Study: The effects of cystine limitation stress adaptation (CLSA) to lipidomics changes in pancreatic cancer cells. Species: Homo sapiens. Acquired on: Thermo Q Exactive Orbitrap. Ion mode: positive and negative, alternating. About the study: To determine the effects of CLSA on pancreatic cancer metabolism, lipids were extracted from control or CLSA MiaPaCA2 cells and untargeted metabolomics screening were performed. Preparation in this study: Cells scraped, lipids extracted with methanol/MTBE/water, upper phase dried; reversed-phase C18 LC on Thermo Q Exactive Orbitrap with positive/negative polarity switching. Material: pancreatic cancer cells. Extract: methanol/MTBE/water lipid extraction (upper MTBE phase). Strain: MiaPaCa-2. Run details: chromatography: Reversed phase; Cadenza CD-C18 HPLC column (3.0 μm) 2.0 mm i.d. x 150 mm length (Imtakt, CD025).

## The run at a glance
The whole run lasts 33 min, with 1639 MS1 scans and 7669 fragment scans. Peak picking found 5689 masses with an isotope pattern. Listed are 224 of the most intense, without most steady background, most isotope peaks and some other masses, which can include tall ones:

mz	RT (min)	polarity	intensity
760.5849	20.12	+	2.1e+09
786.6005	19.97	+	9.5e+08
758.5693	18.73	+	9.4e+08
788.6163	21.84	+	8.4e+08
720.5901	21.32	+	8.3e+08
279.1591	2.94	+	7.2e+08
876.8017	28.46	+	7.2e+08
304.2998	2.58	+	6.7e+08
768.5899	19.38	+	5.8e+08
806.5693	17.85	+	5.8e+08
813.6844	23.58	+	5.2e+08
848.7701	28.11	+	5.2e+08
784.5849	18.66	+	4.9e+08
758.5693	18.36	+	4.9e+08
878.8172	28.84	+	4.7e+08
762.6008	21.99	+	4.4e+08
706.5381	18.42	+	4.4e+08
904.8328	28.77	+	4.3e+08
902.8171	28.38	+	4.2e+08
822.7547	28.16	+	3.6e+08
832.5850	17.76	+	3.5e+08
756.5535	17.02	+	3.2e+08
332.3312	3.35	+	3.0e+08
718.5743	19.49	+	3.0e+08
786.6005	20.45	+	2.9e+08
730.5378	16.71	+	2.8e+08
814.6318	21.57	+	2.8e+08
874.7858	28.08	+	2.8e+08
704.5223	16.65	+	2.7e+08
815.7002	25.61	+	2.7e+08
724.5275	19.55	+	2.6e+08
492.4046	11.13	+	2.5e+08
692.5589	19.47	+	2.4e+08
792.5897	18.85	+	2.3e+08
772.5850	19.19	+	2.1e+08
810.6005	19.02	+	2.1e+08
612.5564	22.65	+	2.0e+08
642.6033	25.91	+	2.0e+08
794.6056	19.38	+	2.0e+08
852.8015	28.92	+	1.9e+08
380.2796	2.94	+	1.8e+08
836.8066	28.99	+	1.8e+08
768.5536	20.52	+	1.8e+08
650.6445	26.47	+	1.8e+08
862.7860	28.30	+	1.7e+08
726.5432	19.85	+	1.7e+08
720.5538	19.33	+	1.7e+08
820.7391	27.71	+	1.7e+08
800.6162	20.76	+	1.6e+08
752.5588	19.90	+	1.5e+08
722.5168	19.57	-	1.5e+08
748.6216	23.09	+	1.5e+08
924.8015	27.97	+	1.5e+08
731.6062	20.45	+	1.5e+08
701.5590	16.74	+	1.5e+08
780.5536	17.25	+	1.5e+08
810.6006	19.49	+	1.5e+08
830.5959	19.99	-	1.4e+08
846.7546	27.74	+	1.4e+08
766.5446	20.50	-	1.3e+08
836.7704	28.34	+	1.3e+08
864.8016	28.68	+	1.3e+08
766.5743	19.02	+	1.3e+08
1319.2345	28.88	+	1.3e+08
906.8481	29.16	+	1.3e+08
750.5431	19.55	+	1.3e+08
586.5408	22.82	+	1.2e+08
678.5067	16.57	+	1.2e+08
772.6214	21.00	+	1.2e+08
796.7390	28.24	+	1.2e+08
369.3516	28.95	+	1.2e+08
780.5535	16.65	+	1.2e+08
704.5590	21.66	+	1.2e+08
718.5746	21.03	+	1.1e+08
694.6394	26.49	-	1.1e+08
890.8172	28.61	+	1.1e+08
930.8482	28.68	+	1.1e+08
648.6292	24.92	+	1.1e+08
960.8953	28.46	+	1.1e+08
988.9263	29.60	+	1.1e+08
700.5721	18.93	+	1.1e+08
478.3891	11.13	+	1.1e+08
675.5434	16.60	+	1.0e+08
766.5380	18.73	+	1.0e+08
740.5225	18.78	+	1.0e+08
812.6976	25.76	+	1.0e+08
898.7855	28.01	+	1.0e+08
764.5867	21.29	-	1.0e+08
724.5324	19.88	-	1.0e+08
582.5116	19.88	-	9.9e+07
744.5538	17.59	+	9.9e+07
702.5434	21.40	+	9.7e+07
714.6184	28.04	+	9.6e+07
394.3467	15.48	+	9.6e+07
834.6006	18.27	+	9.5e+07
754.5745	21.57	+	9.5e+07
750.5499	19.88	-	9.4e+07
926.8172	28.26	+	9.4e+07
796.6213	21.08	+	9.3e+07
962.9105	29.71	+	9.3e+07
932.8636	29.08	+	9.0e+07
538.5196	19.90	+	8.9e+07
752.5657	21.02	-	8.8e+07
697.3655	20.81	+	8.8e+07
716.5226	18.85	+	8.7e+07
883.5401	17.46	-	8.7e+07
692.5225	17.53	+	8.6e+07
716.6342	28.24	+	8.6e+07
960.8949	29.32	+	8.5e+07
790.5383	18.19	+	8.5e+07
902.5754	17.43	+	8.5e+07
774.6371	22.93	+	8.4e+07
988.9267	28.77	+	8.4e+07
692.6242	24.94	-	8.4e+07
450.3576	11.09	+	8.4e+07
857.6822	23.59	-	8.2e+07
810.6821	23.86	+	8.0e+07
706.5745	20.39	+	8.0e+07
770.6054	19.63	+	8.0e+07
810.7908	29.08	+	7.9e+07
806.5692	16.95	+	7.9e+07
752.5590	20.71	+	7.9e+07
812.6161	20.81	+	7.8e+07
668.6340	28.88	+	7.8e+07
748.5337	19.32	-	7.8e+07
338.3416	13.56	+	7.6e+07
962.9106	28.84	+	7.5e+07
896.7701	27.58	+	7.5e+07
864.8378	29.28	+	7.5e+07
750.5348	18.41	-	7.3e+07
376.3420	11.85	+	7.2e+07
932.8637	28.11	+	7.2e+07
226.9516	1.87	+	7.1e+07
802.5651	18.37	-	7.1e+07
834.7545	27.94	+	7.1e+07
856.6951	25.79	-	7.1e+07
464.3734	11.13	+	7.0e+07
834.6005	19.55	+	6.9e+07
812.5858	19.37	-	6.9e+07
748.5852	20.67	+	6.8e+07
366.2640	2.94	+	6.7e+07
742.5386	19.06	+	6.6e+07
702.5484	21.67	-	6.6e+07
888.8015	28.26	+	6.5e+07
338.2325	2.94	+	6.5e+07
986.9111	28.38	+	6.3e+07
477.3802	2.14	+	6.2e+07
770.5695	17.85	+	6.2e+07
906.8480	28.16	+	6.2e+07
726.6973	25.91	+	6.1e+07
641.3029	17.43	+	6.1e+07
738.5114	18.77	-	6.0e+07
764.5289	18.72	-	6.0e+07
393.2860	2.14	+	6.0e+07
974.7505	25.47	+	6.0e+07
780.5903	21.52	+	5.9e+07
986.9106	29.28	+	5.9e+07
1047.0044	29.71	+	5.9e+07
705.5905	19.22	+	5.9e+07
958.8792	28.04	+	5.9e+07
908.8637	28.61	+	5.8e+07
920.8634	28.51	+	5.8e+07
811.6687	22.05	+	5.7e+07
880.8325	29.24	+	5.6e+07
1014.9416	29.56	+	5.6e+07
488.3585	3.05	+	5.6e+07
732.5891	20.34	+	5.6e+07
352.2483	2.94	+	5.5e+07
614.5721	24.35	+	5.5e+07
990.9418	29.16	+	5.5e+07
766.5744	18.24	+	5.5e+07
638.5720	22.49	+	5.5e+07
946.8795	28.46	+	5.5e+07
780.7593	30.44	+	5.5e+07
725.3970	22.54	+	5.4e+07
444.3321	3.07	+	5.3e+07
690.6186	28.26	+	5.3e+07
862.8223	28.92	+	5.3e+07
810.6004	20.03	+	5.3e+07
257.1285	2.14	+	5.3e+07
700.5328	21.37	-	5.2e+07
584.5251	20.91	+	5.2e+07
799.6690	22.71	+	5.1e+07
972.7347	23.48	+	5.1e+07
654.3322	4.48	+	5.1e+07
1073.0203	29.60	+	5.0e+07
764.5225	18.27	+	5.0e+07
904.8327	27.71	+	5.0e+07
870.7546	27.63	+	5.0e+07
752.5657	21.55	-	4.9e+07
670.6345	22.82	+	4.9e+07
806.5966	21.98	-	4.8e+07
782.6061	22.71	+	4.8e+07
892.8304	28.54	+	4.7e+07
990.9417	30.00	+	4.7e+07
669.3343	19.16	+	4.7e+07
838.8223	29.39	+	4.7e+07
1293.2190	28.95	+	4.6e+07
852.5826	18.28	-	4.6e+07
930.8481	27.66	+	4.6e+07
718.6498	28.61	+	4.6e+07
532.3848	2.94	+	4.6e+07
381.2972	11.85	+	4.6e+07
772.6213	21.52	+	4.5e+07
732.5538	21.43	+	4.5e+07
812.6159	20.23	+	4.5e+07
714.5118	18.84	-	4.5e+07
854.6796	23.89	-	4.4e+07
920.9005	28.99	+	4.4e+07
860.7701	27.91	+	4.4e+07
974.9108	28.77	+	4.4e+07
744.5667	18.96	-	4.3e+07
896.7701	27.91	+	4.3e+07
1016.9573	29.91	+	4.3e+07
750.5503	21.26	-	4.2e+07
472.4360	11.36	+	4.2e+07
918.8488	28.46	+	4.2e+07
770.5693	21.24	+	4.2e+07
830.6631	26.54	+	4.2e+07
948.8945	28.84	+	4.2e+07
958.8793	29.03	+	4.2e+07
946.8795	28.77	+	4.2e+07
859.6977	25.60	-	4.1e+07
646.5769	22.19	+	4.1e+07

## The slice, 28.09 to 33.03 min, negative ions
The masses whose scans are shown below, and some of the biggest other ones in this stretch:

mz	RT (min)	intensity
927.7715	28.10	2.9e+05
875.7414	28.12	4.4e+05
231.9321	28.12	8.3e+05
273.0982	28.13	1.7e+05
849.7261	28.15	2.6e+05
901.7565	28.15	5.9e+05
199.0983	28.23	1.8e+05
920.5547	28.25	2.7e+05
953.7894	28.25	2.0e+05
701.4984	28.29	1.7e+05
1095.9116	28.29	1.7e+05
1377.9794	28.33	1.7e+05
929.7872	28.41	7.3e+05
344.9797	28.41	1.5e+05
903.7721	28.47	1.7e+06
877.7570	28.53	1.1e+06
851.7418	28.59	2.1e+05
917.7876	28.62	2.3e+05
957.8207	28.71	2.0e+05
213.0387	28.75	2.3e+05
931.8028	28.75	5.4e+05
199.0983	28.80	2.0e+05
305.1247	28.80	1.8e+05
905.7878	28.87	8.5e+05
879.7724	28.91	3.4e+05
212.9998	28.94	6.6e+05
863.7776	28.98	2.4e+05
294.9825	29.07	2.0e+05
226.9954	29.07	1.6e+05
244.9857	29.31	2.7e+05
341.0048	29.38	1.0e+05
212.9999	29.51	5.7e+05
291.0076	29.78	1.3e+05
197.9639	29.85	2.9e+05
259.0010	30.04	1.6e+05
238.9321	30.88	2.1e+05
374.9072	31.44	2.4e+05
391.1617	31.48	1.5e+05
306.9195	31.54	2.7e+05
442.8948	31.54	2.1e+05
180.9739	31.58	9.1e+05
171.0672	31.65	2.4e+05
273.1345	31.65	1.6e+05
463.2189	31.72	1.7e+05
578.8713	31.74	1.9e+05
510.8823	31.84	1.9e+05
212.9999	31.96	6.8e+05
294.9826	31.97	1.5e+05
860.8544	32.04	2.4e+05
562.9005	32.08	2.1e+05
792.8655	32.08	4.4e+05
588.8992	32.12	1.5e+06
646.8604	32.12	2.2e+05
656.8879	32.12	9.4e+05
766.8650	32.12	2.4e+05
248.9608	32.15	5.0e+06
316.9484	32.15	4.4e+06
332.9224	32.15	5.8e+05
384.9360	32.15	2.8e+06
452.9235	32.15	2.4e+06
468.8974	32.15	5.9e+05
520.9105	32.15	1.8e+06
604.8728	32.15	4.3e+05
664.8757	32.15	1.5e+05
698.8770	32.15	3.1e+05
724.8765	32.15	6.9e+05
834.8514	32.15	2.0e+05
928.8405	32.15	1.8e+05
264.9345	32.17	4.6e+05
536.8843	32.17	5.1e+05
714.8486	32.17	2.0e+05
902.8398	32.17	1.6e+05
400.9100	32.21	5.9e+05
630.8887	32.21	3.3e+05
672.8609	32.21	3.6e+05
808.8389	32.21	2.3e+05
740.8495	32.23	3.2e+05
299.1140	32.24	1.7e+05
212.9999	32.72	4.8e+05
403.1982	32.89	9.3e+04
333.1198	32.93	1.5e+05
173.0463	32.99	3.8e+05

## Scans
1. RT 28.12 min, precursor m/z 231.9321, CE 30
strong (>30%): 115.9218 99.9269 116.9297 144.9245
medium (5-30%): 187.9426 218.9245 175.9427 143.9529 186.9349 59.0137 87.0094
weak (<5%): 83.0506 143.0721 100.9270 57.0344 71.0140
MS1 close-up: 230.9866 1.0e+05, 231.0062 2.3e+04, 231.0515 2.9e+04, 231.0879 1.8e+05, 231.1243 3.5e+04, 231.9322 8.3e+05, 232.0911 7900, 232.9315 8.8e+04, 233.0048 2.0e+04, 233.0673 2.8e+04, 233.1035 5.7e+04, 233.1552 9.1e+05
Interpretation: Likely inorganic or metal-containing ion.

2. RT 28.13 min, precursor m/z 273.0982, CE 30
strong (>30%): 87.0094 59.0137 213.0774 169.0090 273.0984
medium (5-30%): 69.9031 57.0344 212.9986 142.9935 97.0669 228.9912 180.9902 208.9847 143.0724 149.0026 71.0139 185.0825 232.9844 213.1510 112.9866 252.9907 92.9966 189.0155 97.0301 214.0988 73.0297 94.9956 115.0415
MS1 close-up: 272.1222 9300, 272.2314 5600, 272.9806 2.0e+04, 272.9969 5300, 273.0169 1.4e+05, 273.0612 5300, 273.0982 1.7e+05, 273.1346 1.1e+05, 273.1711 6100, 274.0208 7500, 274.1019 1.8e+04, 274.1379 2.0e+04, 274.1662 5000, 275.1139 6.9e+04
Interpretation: Composition C12H17O7-; not identified further.
Assigned peaks: 57.0344 C3H5O-; 59.0137 C2H3O2-; 71.0139 C3H3O2-; 73.0297 C3H5O2-; 87.0094 C3H3O3-; 97.0301 C5H5O2-; 97.0669 C6H9O-; 143.0724 C7H11O3-; 185.0825 C9H13O4-; 213.0774 C10H13O5-; 273.0984 precursor

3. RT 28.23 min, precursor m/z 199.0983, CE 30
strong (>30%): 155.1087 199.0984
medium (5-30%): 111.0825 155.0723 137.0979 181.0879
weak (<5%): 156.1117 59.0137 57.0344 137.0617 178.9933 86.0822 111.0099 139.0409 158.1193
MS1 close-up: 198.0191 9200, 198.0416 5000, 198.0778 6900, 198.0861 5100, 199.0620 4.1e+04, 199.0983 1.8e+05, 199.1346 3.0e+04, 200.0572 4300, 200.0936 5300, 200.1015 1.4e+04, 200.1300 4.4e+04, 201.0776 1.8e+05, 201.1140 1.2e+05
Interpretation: Ion formula probably C10H15O4-. This spectrum alone may not be enough to confirm it.
Assigned peaks: 111.0825 C7H11O-; 137.0979 C9H13O-; 155.0723 C8H11O3-; 155.1087 C9H15O2-; 181.0879 C10H13O3-; 199.0984 precursor

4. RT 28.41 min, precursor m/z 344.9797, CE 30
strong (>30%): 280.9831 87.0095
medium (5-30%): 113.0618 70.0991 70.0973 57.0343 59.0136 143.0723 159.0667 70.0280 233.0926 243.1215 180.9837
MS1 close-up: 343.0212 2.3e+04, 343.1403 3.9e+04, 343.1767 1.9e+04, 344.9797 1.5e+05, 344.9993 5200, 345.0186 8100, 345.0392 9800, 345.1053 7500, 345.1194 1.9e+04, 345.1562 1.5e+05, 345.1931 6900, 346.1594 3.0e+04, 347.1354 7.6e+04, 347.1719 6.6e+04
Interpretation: Fragments with one fitting formula: 143.0723 C7H11O3-, 87.0095 C3H3O3-, 59.0136 C2H3O2-, 57.0343 C3H5O-. Formula: undetermined. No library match. The spectrum may be mixed.

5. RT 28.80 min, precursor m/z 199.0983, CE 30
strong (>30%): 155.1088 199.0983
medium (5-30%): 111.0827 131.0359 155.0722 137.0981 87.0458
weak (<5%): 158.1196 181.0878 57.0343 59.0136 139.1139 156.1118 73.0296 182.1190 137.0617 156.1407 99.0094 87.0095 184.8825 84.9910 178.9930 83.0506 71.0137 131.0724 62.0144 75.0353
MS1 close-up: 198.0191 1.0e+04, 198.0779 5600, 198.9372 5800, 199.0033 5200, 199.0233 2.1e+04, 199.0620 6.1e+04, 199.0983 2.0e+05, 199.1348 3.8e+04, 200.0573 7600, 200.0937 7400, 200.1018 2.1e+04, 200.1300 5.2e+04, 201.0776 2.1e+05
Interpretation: Ion formula probably C10H15O4-. This spectrum alone may not be enough to confirm it.
Assigned peaks: 87.0458 C4H7O2-; 131.0359 C5H7O4-; 137.0981 C9H13O-; 155.0722 C8H11O3-; 155.1088 C9H15O2-; 181.0878 C10H13O3-; 199.0983 precursor
Possible structures for C10H16O4 [M-H]- (probability): 2-hydroxy-6-oxo-3-prop-1-en-2-ylheptanoic acid, C=C(C)C(CCC(C)=O)C(O)C(=O)O 12%; something else 88%

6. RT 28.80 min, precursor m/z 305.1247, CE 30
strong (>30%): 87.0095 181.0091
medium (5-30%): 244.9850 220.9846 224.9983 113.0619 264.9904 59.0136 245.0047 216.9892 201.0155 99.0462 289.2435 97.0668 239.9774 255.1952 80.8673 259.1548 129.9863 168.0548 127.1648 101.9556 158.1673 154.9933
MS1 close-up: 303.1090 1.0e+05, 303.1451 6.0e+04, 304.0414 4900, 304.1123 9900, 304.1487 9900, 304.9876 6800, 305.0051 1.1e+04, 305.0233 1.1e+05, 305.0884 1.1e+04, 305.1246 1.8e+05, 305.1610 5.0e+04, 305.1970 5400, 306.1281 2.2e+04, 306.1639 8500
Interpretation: Fragments with one fitting formula: 87.0095 C3H3O3-, 59.0136 C2H3O2-. Formula: undetermined. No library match. The spectrum may be mixed.

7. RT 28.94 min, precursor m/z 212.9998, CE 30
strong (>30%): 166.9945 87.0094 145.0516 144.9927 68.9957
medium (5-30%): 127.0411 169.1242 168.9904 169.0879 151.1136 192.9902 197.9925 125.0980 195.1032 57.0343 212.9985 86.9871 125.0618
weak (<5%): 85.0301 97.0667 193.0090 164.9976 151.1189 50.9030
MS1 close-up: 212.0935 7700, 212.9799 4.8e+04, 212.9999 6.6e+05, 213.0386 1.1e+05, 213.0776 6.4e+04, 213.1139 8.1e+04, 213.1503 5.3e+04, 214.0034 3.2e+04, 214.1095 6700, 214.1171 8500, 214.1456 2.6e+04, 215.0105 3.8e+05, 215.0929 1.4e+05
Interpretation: Ion formula probably C4H3F6O3-.

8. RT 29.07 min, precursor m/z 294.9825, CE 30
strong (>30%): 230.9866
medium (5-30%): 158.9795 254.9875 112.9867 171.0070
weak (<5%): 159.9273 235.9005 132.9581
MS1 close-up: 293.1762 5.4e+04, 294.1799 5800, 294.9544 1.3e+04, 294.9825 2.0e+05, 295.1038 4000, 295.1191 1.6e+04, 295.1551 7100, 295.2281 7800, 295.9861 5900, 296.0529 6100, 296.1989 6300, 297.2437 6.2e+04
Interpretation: C6H3F7NaO4-; most likely C5H3F7O2 as [M-H+HCOONa]-. No structure assigned. This ion alone may not settle the call.
Assigned peaks: 171.0070 C5H3F4O2-; 230.9866 C5H2F6NaO2-

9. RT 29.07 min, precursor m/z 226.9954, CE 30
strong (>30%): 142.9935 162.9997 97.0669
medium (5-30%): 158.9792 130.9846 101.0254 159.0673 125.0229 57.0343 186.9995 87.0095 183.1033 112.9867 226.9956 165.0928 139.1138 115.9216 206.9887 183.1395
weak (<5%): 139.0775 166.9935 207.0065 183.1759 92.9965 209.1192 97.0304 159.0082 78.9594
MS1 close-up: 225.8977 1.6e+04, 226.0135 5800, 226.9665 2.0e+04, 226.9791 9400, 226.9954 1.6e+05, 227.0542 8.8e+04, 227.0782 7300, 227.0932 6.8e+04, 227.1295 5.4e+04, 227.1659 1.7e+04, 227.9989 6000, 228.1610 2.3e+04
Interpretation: Composition C5H2F7O2-; not identified further. The spectrum may be mixed.

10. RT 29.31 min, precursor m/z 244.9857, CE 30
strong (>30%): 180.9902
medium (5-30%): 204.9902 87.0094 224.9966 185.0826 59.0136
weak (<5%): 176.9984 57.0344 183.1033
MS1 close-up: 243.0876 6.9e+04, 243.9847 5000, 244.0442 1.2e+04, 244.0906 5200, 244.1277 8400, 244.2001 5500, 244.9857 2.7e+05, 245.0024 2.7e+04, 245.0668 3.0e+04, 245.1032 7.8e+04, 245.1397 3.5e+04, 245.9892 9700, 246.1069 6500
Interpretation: Ranked ion formulas (unconfirmed): C8H6O7P- 0.84. Top candidate: [M-H]- of C8H7O7P. Assuming C8H6O7P-: assigned product ions: 87.0094 C3H3O3-, 59.0136 C2H3O2-. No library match.

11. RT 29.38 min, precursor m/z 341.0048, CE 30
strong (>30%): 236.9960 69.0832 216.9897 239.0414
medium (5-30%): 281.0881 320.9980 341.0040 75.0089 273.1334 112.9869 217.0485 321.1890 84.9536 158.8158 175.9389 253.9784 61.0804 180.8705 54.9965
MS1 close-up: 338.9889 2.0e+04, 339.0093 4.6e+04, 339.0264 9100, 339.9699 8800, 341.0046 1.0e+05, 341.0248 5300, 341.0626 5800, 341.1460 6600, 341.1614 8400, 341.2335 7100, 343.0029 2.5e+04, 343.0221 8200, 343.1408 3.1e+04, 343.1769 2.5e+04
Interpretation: Precursor loses HF to 320.9980. Fragments with one fitting formula: 75.0089 C2H3O3-. Formula: undetermined. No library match.

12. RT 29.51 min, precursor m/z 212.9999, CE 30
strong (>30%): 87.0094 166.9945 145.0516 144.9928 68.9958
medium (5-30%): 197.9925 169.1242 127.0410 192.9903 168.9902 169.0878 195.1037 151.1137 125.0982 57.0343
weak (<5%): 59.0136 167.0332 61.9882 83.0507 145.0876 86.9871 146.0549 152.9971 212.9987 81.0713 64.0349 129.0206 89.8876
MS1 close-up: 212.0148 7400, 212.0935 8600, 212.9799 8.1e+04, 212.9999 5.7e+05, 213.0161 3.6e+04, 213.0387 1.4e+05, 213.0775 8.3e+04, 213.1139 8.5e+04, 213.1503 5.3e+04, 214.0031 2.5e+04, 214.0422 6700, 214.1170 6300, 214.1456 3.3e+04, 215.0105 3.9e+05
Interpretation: Ion formula probably C4H3F6O3-.

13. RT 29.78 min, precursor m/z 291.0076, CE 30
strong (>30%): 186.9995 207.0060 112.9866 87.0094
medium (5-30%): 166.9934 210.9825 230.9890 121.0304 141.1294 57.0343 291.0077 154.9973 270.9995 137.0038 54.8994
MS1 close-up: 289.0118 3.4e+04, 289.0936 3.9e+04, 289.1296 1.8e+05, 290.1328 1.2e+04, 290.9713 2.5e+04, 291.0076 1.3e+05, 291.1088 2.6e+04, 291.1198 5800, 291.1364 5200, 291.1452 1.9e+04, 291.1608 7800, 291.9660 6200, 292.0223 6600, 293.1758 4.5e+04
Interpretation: Fragments with one fitting formula: 87.0094 C3H3O3-, 57.0343 C3H5O-. Formula: undetermined. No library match.

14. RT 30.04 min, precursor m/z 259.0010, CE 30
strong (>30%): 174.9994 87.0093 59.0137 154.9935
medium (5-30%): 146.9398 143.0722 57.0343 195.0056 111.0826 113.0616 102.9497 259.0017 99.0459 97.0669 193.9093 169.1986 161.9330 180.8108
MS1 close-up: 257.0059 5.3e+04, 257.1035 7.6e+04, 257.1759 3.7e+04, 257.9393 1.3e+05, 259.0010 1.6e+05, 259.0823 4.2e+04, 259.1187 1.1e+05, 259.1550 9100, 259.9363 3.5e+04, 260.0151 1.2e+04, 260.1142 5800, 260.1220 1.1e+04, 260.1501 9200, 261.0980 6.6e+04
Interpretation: Fragments with one fitting formula: 99.0459 C5H7O2-, 87.0093 C3H3O3-, 59.0137 C2H3O2-, 57.0343 C3H5O-. Formula: undetermined. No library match.

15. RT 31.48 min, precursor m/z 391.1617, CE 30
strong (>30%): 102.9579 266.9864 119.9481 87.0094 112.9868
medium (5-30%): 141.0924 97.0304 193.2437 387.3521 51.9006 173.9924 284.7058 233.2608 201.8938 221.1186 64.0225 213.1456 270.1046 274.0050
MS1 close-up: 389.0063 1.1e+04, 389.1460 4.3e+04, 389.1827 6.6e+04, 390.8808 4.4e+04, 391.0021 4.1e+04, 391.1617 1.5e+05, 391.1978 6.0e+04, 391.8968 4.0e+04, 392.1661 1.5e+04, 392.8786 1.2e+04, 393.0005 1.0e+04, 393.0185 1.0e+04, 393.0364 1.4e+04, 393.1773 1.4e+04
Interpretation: Fragments with one fitting formula: 141.0924 C8H13O2-, 87.0094 C3H3O3-. Formula: undetermined. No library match. The spectrum may be mixed.

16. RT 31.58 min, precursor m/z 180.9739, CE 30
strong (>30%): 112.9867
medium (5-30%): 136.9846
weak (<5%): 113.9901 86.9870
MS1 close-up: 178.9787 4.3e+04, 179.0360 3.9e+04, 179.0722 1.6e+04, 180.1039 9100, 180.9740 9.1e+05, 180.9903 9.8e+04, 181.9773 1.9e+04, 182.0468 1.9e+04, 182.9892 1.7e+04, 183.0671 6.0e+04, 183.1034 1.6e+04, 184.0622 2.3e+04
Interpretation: Likely inorganic or metal-containing ion.

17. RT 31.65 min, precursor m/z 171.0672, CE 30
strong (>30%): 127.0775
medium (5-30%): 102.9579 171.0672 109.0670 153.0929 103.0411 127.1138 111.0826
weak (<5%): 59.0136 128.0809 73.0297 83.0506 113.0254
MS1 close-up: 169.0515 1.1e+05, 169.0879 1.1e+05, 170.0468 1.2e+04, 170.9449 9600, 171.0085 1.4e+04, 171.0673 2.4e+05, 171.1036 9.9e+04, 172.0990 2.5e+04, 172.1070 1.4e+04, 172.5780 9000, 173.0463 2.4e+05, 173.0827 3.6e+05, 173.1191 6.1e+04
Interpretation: C8H11O4-; most likely C8H12O4 as [M-H]-. No structure assigned.
Assigned peaks: 59.0136 C2H3O2-; 103.0411 C4H7O3-; 127.0775 C7H11O2-; 171.0672 precursor

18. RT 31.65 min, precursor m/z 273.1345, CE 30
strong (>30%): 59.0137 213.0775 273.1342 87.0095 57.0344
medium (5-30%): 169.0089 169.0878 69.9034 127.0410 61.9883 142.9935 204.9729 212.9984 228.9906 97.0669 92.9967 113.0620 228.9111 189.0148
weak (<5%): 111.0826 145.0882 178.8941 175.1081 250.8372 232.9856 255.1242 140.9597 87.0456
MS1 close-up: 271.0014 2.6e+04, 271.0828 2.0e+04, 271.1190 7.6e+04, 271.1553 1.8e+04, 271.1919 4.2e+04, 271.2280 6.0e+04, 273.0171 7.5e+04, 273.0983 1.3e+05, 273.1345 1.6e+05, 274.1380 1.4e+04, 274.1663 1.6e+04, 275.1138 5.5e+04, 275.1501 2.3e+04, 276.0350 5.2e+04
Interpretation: Ion formula probably C13H21O6-. This spectrum alone may not be enough to confirm it. The spectrum may be mixed.
Assigned peaks: 57.0344 C3H5O-; 59.0137 C2H3O2-; 87.0095 C3H3O3-; 97.0669 C6H9O-; 111.0826 C7H11O-; 127.0410 C6H7O3-; 169.0878 C9H13O3-; 213.0775 C10H13O5-; 273.1342 precursor

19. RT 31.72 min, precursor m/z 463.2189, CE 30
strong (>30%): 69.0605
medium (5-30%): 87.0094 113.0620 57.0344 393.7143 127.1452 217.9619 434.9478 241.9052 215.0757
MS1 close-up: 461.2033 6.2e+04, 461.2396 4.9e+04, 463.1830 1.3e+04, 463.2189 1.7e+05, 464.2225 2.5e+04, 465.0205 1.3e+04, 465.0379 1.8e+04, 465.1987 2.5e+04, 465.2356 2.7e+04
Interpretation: Fragments with one fitting formula: 87.0094 C3H3O3-, 57.0344 C3H5O-. Formula: undetermined. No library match.

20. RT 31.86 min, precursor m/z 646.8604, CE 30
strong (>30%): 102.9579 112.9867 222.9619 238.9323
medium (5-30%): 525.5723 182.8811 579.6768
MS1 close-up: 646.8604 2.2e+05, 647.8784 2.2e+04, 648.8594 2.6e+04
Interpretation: Likely inorganic or metal-containing ion.

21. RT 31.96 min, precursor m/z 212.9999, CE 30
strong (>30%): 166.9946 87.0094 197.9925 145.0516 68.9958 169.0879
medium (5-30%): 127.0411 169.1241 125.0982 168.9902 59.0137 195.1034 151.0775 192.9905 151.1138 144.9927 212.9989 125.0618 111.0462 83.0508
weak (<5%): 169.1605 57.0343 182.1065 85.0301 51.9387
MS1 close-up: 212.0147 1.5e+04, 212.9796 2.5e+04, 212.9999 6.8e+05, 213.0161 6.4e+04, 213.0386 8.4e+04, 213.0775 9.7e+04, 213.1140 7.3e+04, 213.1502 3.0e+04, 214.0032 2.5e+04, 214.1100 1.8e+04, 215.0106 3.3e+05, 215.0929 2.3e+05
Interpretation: Ion formula probably C4H3F6O3-.

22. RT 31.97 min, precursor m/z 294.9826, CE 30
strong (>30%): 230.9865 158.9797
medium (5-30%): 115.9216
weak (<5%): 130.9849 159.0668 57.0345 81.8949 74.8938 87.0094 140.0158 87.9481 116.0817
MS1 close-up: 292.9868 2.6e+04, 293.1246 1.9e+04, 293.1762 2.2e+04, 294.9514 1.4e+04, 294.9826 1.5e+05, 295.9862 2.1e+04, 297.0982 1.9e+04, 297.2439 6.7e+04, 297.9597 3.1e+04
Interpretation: Likely inorganic or metal-containing ion.

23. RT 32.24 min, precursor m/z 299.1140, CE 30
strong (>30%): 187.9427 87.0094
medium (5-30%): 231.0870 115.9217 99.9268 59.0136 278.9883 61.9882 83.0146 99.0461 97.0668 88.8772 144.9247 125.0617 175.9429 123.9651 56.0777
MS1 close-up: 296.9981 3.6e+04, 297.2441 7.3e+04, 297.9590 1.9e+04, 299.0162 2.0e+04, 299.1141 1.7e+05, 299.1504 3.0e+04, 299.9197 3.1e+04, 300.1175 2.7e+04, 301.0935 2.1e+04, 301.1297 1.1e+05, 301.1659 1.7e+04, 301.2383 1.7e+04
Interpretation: Ion formula probably C14H19O7-.

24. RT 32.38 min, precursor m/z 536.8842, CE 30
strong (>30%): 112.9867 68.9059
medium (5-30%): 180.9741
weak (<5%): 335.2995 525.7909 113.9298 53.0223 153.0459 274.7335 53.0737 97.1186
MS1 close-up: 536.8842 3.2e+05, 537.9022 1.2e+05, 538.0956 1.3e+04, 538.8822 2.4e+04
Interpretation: Likely inorganic or metal-containing ion.

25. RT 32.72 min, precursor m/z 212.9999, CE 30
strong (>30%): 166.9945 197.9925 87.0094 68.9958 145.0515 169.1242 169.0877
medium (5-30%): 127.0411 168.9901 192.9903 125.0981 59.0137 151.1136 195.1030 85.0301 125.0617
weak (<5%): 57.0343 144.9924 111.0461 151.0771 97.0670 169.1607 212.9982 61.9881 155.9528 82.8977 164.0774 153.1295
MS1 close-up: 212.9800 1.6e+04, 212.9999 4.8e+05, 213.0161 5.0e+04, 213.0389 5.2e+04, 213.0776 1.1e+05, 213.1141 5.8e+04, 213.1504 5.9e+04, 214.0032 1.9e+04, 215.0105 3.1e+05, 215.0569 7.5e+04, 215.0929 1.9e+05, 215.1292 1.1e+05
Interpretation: Ion formula probably C4H3F6O3-.

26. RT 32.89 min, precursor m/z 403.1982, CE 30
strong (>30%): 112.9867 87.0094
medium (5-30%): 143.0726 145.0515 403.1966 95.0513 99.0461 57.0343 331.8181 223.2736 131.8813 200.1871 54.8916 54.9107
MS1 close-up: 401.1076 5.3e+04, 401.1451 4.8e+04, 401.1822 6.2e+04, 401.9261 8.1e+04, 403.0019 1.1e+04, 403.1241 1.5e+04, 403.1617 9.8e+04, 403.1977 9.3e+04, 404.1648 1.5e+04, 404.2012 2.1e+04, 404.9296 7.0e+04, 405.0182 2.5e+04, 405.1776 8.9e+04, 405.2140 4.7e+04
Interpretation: Fragments with one fitting formula: 87.0094 C3H3O3-, 57.0343 C3H5O-. Formula: undetermined. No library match. The spectrum may be mixed.

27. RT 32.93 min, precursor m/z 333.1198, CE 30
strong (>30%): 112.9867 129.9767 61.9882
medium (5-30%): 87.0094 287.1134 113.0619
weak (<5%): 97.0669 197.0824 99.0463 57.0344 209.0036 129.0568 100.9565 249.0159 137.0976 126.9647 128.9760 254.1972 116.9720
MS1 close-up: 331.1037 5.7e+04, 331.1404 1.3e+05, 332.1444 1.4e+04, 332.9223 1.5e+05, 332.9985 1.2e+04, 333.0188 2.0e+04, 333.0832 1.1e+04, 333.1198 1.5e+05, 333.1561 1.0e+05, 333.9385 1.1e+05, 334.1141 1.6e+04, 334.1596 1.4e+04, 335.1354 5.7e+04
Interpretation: Ion formula probably C14H21O9-. This ion alone may not settle the call. The spectrum may be mixed.

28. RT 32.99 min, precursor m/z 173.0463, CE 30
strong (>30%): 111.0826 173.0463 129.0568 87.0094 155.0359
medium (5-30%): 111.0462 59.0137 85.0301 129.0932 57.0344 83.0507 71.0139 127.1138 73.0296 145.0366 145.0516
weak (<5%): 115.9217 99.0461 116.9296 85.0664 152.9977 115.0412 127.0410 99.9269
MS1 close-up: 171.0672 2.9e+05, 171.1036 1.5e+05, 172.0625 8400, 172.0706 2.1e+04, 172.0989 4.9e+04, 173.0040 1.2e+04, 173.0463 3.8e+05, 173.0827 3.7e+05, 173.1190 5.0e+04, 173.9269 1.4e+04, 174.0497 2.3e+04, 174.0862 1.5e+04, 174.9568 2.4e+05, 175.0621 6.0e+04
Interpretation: Composition C7H9O5-; not identified further. The spectrum may be mixed.
Assigned peaks: 57.0344 C3H5O-; 59.0137 C2H3O2-; 71.0139 C3H3O2-; 73.0296 C3H5O2-; 83.0507 C5H7O-; 85.0301 C4H5O2-; 85.0664 C5H9O-; 87.0094 C3H3O3-; 99.0461 C5H7O2-; 111.0462 C6H7O2-; 129.0568 C6H9O3-; 145.0516 C6H9O4-; 155.0359 C7H7O4-; 173.0463 precursor

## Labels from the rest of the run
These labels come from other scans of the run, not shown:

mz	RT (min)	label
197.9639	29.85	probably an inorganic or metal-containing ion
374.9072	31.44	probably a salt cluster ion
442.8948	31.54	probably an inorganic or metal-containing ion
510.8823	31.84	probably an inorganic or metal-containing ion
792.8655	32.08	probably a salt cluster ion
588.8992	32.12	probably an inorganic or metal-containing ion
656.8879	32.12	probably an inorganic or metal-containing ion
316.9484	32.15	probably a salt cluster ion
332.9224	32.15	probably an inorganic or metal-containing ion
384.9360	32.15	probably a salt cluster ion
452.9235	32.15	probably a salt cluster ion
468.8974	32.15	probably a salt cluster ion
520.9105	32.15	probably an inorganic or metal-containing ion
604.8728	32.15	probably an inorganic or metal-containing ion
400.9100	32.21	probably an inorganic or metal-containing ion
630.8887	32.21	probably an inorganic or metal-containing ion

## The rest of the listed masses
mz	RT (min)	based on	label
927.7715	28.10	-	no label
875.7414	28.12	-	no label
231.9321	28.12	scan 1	probably an inorganic or metal-containing ion
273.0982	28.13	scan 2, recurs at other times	C12H17O7- (perhaps background, or a peak's tail)
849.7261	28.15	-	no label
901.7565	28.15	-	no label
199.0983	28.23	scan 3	tentatively C10H15O4-
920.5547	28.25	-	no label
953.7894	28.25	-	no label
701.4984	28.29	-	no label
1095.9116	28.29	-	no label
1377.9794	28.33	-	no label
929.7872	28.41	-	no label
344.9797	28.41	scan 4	no label
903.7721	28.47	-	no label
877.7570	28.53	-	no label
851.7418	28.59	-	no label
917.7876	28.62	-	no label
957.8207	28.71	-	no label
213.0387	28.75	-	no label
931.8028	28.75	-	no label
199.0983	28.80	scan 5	tentatively C10H15O4-
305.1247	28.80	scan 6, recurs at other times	no label (perhaps background, or a peak's tail)
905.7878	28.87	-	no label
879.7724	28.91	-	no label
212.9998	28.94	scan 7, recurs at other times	tentatively C4H3F6O3- (perhaps background, or a peak's tail)
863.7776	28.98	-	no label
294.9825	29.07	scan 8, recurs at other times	probably C5H3F7O2 [M-H+HCOONa]- (perhaps background, or a peak's tail)
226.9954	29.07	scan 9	probably C5H2F7O2- (the spectrum may be mixed)
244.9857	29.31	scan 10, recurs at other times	no label (perhaps background, or a peak's tail)
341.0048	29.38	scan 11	no label
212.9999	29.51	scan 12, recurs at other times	tentatively C4H3F6O3- (perhaps background, or a peak's tail)
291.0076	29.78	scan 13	no label
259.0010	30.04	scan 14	no label
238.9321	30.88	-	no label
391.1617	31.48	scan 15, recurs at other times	no label (perhaps background, or a peak's tail)
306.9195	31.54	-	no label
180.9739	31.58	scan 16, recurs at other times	probably an inorganic or metal-containing ion (perhaps background, or a peak's tail)
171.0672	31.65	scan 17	probably C8H12O4 [M-H]-
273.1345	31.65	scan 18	tentatively C13H21O6- (the spectrum may be mixed)
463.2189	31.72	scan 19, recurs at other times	no label (perhaps background, or a peak's tail)
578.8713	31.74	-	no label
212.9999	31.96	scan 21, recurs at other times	tentatively C4H3F6O3- (perhaps background, or a peak's tail)
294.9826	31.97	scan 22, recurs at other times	probably an inorganic or metal-containing ion (perhaps background, or a peak's tail)
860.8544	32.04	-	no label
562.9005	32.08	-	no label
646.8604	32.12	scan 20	probably an inorganic or metal-containing ion
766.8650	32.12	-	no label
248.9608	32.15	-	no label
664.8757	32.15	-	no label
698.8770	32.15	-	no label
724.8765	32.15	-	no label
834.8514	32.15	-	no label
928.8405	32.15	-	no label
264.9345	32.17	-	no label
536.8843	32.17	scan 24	probably an inorganic or metal-containing ion
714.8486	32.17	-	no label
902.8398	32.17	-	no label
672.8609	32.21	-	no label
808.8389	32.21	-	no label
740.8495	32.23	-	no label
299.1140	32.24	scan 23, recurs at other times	tentatively C14H19O7- (perhaps background, or a peak's tail)
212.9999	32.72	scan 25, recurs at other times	tentatively C4H3F6O3- (perhaps background, or a peak's tail)
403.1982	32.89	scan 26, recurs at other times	no label (perhaps background, or a peak's tail)
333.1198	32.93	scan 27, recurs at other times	tentatively C14H21O9- (the spectrum may be mixed) (perhaps background, or a peak's tail)
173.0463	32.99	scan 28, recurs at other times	C7H9O5- (the spectrum may be mixed) (perhaps background, or a peak's tail)